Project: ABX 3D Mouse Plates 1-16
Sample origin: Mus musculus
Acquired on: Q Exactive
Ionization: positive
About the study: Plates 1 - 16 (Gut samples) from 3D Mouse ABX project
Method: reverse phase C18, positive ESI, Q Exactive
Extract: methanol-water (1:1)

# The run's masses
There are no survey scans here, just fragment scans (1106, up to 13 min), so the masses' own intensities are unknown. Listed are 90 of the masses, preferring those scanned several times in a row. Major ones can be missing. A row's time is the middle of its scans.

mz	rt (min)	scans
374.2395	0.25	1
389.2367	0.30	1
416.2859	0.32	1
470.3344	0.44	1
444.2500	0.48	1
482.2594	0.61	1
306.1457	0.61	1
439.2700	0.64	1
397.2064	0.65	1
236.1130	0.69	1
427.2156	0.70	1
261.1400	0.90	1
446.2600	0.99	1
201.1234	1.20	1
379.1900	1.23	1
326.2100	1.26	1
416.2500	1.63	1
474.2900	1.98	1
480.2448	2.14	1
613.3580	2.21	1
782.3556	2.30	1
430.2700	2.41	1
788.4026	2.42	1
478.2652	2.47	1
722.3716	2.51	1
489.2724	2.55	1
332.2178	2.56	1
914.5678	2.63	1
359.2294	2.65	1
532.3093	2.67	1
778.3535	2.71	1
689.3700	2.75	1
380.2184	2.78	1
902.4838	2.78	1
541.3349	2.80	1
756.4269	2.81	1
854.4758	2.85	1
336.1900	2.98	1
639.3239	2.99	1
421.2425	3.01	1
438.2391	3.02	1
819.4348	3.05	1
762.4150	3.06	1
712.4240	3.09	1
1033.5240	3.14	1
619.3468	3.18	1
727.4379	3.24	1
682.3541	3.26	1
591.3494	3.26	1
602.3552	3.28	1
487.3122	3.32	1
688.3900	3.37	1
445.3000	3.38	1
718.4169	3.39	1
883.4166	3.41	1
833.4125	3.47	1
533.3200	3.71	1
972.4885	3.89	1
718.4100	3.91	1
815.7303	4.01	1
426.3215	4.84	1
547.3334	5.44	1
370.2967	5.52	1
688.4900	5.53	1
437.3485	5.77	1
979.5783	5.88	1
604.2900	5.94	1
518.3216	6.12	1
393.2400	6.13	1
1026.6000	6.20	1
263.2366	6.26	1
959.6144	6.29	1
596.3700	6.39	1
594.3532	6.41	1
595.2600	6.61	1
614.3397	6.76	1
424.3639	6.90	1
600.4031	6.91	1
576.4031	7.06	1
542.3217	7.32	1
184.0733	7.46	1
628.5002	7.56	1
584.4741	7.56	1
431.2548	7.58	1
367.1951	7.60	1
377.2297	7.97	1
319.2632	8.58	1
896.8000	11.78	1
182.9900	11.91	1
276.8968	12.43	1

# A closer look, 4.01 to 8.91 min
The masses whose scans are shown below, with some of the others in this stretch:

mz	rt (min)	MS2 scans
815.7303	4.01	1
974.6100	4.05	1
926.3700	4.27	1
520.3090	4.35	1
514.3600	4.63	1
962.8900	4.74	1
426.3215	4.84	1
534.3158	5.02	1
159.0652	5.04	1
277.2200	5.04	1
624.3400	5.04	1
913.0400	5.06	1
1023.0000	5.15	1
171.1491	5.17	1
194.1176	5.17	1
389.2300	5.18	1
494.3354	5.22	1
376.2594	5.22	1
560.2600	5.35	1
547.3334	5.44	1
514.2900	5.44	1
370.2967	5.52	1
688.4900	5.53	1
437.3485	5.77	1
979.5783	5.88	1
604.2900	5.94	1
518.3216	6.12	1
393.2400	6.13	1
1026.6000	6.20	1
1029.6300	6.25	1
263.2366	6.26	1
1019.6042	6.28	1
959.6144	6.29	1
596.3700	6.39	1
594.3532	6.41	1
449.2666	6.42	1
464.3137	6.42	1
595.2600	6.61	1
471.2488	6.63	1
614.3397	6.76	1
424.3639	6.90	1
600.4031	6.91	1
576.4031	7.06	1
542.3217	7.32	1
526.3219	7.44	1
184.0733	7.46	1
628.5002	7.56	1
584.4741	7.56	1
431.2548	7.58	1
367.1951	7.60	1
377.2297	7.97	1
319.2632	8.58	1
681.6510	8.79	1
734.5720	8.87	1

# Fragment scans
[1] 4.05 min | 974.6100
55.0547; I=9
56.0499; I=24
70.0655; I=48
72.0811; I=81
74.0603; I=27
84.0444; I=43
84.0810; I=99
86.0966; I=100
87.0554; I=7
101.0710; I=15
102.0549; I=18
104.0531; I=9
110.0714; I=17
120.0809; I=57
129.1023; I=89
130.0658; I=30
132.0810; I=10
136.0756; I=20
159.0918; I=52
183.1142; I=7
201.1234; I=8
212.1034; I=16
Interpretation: Low-mass fragments fit 159.0918 C10H11N2+, 136.0756 C8H10NO+, 132.0810 C9H10N+, 130.0658 C9H8N+, 120.0809 C8H10N+, 110.0714 C5H8N3+, 102.0549 C4H8NO2+, 101.0710 C4H9N2O+, 87.0554 C3H7N2O+, 86.0966 C5H12N+, 84.0810 C5H10N+, 84.0444 C4H6NO+, 74.0603 C3H8NO+, 72.0811 C4H10N+, 70.0655 C4H8N+, 56.0499 C3H6N+, 55.0547 C4H7+. Often a marker: 159.0918 (tryptophan immonium), 136.0756 (tyrosine immonium), 130.0658 (indole methylene); isomers are possible. No formula scored well. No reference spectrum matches.

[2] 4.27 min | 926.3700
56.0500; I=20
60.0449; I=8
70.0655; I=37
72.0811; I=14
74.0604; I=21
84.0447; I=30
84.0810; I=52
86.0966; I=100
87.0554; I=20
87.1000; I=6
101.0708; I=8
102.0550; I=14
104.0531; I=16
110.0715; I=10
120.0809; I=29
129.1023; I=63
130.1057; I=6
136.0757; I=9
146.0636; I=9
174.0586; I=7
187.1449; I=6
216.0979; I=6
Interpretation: Low-mass fragments fit 136.0757 C8H10NO+, 120.0809 C8H10N+, 110.0715 C5H8N3+, 102.0550 C4H8NO2+, 101.0708 C4H9N2O+, 87.0554 C3H7N2O+, 86.0966 C5H12N+, 84.0810 C5H10N+, 84.0447 C4H6NO+, 74.0604 C3H8NO+, 72.0811 C4H10N+, 70.0655 C4H8N+, 60.0449 C2H6NO+, 56.0500 C3H6N+. Often a marker: 120.0809 (phenylalanine immonium), 86.0966 (leucine or isoleucine immonium), 84.0810 (lysine or pipecolate immonium); isomers are possible. No formula scored well. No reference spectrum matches.

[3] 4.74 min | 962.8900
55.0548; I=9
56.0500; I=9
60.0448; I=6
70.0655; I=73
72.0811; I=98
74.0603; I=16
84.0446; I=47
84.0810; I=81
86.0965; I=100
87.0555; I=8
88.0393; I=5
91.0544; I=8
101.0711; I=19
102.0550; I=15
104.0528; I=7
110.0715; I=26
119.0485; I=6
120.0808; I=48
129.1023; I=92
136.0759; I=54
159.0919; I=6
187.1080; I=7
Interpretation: Low-mass fragments fit 159.0919 C10H11N2+, 136.0759 C8H10NO+, 120.0808 C8H10N+, 110.0715 C5H8N3+, 102.0550 C4H8NO2+, 101.0711 C4H9N2O+, 91.0544 C7H7+, 88.0393 C3H6NO2+, 87.0555 C3H7N2O+, 86.0965 C5H12N+, 84.0810 C5H10N+, 84.0446 C4H6NO+, 74.0603 C3H8NO+, 72.0811 C4H10N+, 70.0655 C4H8N+, 60.0448 C2H6NO+, 56.0500 C3H6N+, 55.0548 C4H7+. Often a marker: 136.0759 (tyrosine immonium), 120.0808 (phenylalanine immonium), 110.0715 (histidine immonium); isomers are possible. No formula scored well. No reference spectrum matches.

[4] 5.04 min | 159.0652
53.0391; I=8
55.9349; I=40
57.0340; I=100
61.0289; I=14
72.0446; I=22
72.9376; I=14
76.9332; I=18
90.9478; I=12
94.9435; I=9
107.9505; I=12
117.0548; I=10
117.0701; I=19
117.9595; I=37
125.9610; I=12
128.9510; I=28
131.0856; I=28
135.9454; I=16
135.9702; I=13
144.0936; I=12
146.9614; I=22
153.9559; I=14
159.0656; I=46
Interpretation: C7H11O4+; most likely C7H10O4 as [M+H]+. No structure assigned.

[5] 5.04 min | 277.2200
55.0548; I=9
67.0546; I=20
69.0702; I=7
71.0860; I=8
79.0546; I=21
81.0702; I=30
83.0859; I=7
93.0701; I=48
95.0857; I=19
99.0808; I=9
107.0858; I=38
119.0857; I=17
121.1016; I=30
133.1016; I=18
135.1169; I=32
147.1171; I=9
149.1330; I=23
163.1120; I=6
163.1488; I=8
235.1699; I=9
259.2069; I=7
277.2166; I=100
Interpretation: Low-mass fragments fit 71.0860 C5H11+, 69.0702 C5H9+, 67.0546 C5H7+, 55.0548 C4H7+. Candidate ion formulas, none certain: C15H33O2S+ 0.23. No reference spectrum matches.

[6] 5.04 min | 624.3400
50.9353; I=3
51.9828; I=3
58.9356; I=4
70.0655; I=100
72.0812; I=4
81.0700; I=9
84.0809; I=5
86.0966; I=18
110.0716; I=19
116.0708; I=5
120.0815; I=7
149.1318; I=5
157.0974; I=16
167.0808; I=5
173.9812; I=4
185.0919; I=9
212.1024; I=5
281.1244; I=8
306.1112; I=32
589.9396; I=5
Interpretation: Low-mass fragments fit 157.0974 C7H13N2O2+, 120.0815 C8H10N+, 110.0716 C5H8N3+, 86.0966 C5H12N+, 81.0700 C6H9+, 70.0655 C4H8N+. Often a marker: 110.0716 (histidine immonium), 86.0966 (leucine or isoleucine immonium), 70.0655 (proline immonium); isomers are possible. No formula scored well. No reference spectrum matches.

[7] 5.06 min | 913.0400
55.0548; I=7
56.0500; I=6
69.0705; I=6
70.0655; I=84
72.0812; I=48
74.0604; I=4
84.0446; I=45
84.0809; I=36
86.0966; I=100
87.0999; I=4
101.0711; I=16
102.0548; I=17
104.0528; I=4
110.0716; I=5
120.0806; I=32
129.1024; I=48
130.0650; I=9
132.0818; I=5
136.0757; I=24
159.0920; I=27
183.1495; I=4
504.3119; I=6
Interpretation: Low-mass fragments fit 159.0920 C10H11N2+, 136.0757 C8H10NO+, 130.0650 C9H8N+, 120.0806 C8H10N+, 110.0716 C5H8N3+, 102.0548 C4H8NO2+, 101.0711 C4H9N2O+, 86.0966 C5H12N+, 84.0809 C5H10N+, 84.0446 C4H6NO+, 72.0812 C4H10N+, 70.0655 C4H8N+, 69.0705 C5H9+, 56.0500 C3H6N+, 55.0548 C4H7+. Often a marker: 159.0920 (tryptophan immonium), 136.0757 (tyrosine immonium), 120.0806 (phenylalanine immonium); isomers are possible. No formula scored well. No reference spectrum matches.

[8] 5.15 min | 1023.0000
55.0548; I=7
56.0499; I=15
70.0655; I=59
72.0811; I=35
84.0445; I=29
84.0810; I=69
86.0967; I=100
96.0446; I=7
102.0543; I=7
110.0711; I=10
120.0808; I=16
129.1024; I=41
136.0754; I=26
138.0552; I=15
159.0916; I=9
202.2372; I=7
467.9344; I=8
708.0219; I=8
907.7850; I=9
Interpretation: Low-mass fragments fit 159.0916 C10H11N2+, 138.0552 C7H8NO2+, 120.0808 C8H10N+, 110.0711 C5H8N3+, 96.0446 C5H6NO+, 86.0967 C5H12N+, 84.0810 C5H10N+, 84.0445 C4H6NO+, 72.0811 C4H10N+, 70.0655 C4H8N+, 56.0499 C3H6N+, 55.0548 C4H7+. Often a marker: 120.0808 (phenylalanine immonium), 86.0967 (leucine or isoleucine immonium), 84.0810 (lysine or pipecolate immonium); isomers are possible. No formula scored well. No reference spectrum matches.

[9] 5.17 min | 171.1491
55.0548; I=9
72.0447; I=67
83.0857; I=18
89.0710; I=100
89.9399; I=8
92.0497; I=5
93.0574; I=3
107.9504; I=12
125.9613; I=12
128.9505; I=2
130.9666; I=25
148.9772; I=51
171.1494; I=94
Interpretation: Tentatively 3-Cyclohexyl-1,1-dimethylurea, CN(C)C(=O)NC1CCCCC1 or a related isomer (C9H18N2O, [M+H]+).
Candidates for C9H18N2O [M+H]+, with the chance of each:
- 3-Cyclohexyl-1,1-dimethylurea, CN(C)C(=O)NC1CCCCC1 (35%)
- something else (65%)
Peak formulas, by exact mass:
- 55.0548: C4H7+
- 72.0447: C3H6NO+
- 83.0857: C6H11+
- 89.0710: C3H9N2O+
- 92.0497: C6H6N+
- 171.1494: C9H19N2O+ precursor

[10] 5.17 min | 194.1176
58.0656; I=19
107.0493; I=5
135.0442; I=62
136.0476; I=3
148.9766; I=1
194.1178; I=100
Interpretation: [M]+ of C11H16NO2; best candidate, uncertain: (4-carboxyphenyl)methyl-trimethylazanium, C[N+](C)(C)Cc1ccc(C(=O)O)cc1.
Candidates for C11H16NO2 [M]+, with the chance of each:
- (4-carboxyphenyl)methyl-trimethylazanium, C[N+](C)(C)Cc1ccc(C(=O)O)cc1 (58%)
- (3-carboxyphenyl)methyl-trimethylazanium, C[N+](C)(C)Cc1cccc(C(=O)O)c1 (6%)
- something else (36%)
Peak formulas, by exact mass:
- 58.0656: C3H8N+
- 107.0493: C7H7O+
- 135.0442: C8H7O2+
- 194.1178: C11H16NO2+ precursor

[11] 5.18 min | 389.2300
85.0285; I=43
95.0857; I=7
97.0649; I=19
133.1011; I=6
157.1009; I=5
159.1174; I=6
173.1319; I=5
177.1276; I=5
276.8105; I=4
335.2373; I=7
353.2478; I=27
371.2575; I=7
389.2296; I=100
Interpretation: C21H34NaO5+; most likely C21H34O5 as [M+Na]+. No structure assigned. This scan alone may not settle the call.
Candidates for C21H34O5 [M+Na]+, with the chance of each:
- Cortolone, CC12CCC(O)CC1CCC1C2C(=O)CC2(C)C1CCC2(O)C(O)CO (35%)
- COC1CC2(CCC3(O2)C(C)C(=O)CC2C(C)(C)C(O)CCC23C)CO1 (3%)
- something else (62%)
Peak formulas, by exact mass:
- 85.0285: C4H5O2+
- 95.0857: C7H11+
- 97.0649: C6H9O+
- 133.1011: C10H13+
- 157.1009: C12H13+
- 159.1174: C12H15+
- 173.1319: C13H17+
- 177.1276: C12H17O+
- 389.2296: C21H34NaO5+ precursor

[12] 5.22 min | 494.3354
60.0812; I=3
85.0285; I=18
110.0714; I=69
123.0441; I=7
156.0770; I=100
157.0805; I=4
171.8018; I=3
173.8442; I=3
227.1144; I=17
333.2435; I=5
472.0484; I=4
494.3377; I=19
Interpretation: C25H44N5O5+; most likely C25H43N5O5 as [M+H]+. No structure assigned. This scan alone may not settle the call.
Candidates for C25H43N5O5 [M+H]+, with the chance of each:
- CCCCCCCCCCCCCC(=O)NCC(=O)NC(C)C(=O)NC(Cc1cnc[nH]1)C(=O)O (46%)
- something else (54%)
Peak formulas, by exact mass:
- 85.0285: C4H5O2+
- 110.0714: C5H8N3+
- 123.0441: C7H7O2+
- 156.0770: C6H10N3O2+
- 227.1144: C9H15N4O3+
- 333.2435: C21H33O3+
- 494.3377: C25H44N5O5+ precursor

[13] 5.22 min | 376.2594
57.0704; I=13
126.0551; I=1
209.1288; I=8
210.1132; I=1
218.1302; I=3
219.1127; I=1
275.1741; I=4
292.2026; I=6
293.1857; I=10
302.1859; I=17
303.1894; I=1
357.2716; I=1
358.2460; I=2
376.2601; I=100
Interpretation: Likely CC(C)(C)C(=O)Nc1cc(NC(=O)C(C)(C)C)cc(NC(=O)C(C)(C)C)c1 (C21H33N3O3, [M+H]+). Class: Benzene and substituted derivatives.
Candidates for C21H33N3O3 [M+H]+, with the chance of each:
- CC(C)(C)C(=O)Nc1cc(NC(=O)C(C)(C)C)cc(NC(=O)C(C)(C)C)c1 (76%)
- something else (24%)
Peak formulas, by exact mass:
- 57.0704: C4H9+ (*C(C)(C)C)
- 126.0551: C6H8NO2+
- 209.1288: C11H17N2O2+
- 210.1132: C11H16NO3+
- 218.1302: C14H18O2+•
- 219.1127: C12H15N2O2+
- 292.2026: C16H26N3O2+ (*Nc1cc(NC(=O)C(C)(C)C)cc(NC(=O)C(C)(C)C)c1)
- 293.1857: C16H25N2O3+
- 302.1859: C17H24N3O2+
- 376.2601: C21H34N3O3+ precursor

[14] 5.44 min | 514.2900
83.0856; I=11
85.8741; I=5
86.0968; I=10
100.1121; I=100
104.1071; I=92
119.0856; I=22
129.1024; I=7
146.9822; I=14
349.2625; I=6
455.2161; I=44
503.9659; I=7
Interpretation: Tentatively the lipid LPC 16:2 (C24H46NO7P, [M+Na]+). This scan alone may not settle the call.
Peak formulas, by exact mass:
- 83.0856: C6H11+
- 86.0968: C5H12N+
- 100.1121: C6H14N+
- 104.1071: C5H14NO+
- 119.0856: C9H11+
- 146.9822: C2H5NaO4P+
- 455.2161: C21H37NaO7P+

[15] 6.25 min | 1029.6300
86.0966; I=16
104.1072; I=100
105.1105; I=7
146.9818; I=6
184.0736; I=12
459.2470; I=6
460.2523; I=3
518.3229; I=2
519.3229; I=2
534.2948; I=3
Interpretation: Low-mass fragments fit 104.1072 C5H14NO+, 86.0966 C5H12N+. Often a marker: 104.1072 (choline); isomers are possible. No formula scored well. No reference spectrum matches.

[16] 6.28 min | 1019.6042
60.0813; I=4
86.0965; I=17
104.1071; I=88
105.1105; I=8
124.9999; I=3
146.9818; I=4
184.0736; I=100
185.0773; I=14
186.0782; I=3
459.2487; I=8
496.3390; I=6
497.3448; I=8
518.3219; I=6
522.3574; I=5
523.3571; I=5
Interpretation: Low-mass fragments fit 104.1071 C5H14NO+, 86.0965 C5H12N+. Often a marker: 104.1071 (choline); isomers are possible. No formula scored well. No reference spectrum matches.

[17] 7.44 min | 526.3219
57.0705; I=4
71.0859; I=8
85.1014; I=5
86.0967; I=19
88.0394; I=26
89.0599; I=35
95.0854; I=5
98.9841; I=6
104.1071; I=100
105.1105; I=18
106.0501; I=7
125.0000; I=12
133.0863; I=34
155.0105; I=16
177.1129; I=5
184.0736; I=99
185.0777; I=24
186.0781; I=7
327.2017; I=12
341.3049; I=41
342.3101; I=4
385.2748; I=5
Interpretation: Low-mass fragments fit 133.0863 C6H13O3+, 106.0501 C3H8NO3+, 104.1071 C5H14NO+, 95.0854 C7H11+, 89.0599 C4H9O2+, 88.0394 C3H6NO2+, 86.0967 C5H12N+, 85.1014 C6H13+, 71.0859 C5H11+. Often a marker: 133.0863 (polyethylene glycol unit), 104.1071 (choline), 89.0599 (polyethylene glycol unit); isomers are possible. No formula scored well. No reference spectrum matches.

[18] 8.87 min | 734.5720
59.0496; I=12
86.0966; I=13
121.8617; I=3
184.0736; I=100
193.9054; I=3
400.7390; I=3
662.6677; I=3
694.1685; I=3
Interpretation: PC 32:0, C40H80NO8P, [M+H]+; phosphatidylcholine by its class-specific fragments.
Peak formulas, by exact mass:
- 59.0496: C3H7O+
- 86.0966: C5H12N+
- 184.0736: C5H15NO4P+

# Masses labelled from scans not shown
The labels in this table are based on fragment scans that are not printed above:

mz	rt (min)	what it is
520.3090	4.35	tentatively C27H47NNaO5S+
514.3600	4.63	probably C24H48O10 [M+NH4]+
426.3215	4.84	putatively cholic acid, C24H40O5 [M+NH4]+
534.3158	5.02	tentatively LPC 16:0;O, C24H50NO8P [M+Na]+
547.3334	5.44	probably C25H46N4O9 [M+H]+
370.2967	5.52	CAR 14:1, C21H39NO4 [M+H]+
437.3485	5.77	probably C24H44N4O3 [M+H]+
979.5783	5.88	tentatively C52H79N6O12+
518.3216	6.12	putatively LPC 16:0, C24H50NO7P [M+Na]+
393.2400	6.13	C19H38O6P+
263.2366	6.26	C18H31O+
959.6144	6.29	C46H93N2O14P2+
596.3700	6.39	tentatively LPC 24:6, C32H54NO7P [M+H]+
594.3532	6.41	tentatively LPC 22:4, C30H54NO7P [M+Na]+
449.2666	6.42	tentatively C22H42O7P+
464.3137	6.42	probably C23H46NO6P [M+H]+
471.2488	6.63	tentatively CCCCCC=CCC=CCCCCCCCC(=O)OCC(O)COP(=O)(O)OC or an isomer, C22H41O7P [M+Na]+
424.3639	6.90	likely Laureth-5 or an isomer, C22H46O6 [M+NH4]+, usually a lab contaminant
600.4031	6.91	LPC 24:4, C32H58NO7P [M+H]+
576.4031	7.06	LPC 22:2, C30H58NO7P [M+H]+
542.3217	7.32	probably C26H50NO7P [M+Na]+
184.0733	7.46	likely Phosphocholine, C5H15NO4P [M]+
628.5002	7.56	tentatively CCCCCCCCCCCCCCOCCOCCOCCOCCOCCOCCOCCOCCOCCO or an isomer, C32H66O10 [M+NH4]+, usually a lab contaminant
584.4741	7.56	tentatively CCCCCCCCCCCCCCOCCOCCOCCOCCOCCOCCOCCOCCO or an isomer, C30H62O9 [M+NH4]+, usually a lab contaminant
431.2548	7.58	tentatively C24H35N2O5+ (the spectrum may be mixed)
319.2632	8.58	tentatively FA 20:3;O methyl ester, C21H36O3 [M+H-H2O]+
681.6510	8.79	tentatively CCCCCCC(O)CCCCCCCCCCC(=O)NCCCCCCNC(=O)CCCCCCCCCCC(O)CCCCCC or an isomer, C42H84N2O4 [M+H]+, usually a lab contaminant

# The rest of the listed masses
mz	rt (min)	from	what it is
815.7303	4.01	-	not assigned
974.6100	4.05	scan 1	not assigned
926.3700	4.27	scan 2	not assigned
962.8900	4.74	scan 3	not assigned
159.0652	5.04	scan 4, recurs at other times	probably C7H10O4 [M+H]+ (perhaps background, or a peak's tail)
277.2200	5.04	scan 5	not assigned
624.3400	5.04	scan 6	not assigned
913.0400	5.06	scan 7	not assigned
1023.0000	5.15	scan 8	not assigned
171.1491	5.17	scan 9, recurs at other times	tentatively 3-Cyclohexyl-1,1-dimethylurea or an isomer, C9H18N2O [M+H]+ (perhaps background, or a peak's tail)
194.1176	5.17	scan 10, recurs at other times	tentatively (4-carboxyphenyl)methyl-trimethylazanium, C11H16NO2 [M]+, usually a lab contaminant (perhaps background, or a peak's tail)
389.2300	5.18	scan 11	probably C21H34O5 [M+Na]+
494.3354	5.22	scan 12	probably C25H43N5O5 [M+H]+
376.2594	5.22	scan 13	likely CC(C)(C)C(=O)Nc1cc(NC(=O)C(C)(C)C)cc(NC(=O)C(C)(C)C)c1, C21H33N3O3 [M+H]+, usually a lab contaminant
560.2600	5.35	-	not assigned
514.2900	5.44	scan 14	tentatively LPC 16:2, C24H46NO7P [M+Na]+
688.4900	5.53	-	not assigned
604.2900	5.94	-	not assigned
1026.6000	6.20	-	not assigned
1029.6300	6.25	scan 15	not assigned
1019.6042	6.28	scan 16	not assigned
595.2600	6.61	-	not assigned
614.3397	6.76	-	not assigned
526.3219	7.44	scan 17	not assigned
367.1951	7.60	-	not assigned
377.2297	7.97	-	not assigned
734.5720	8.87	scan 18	PC 32:0, C40H80NO8P [M+H]+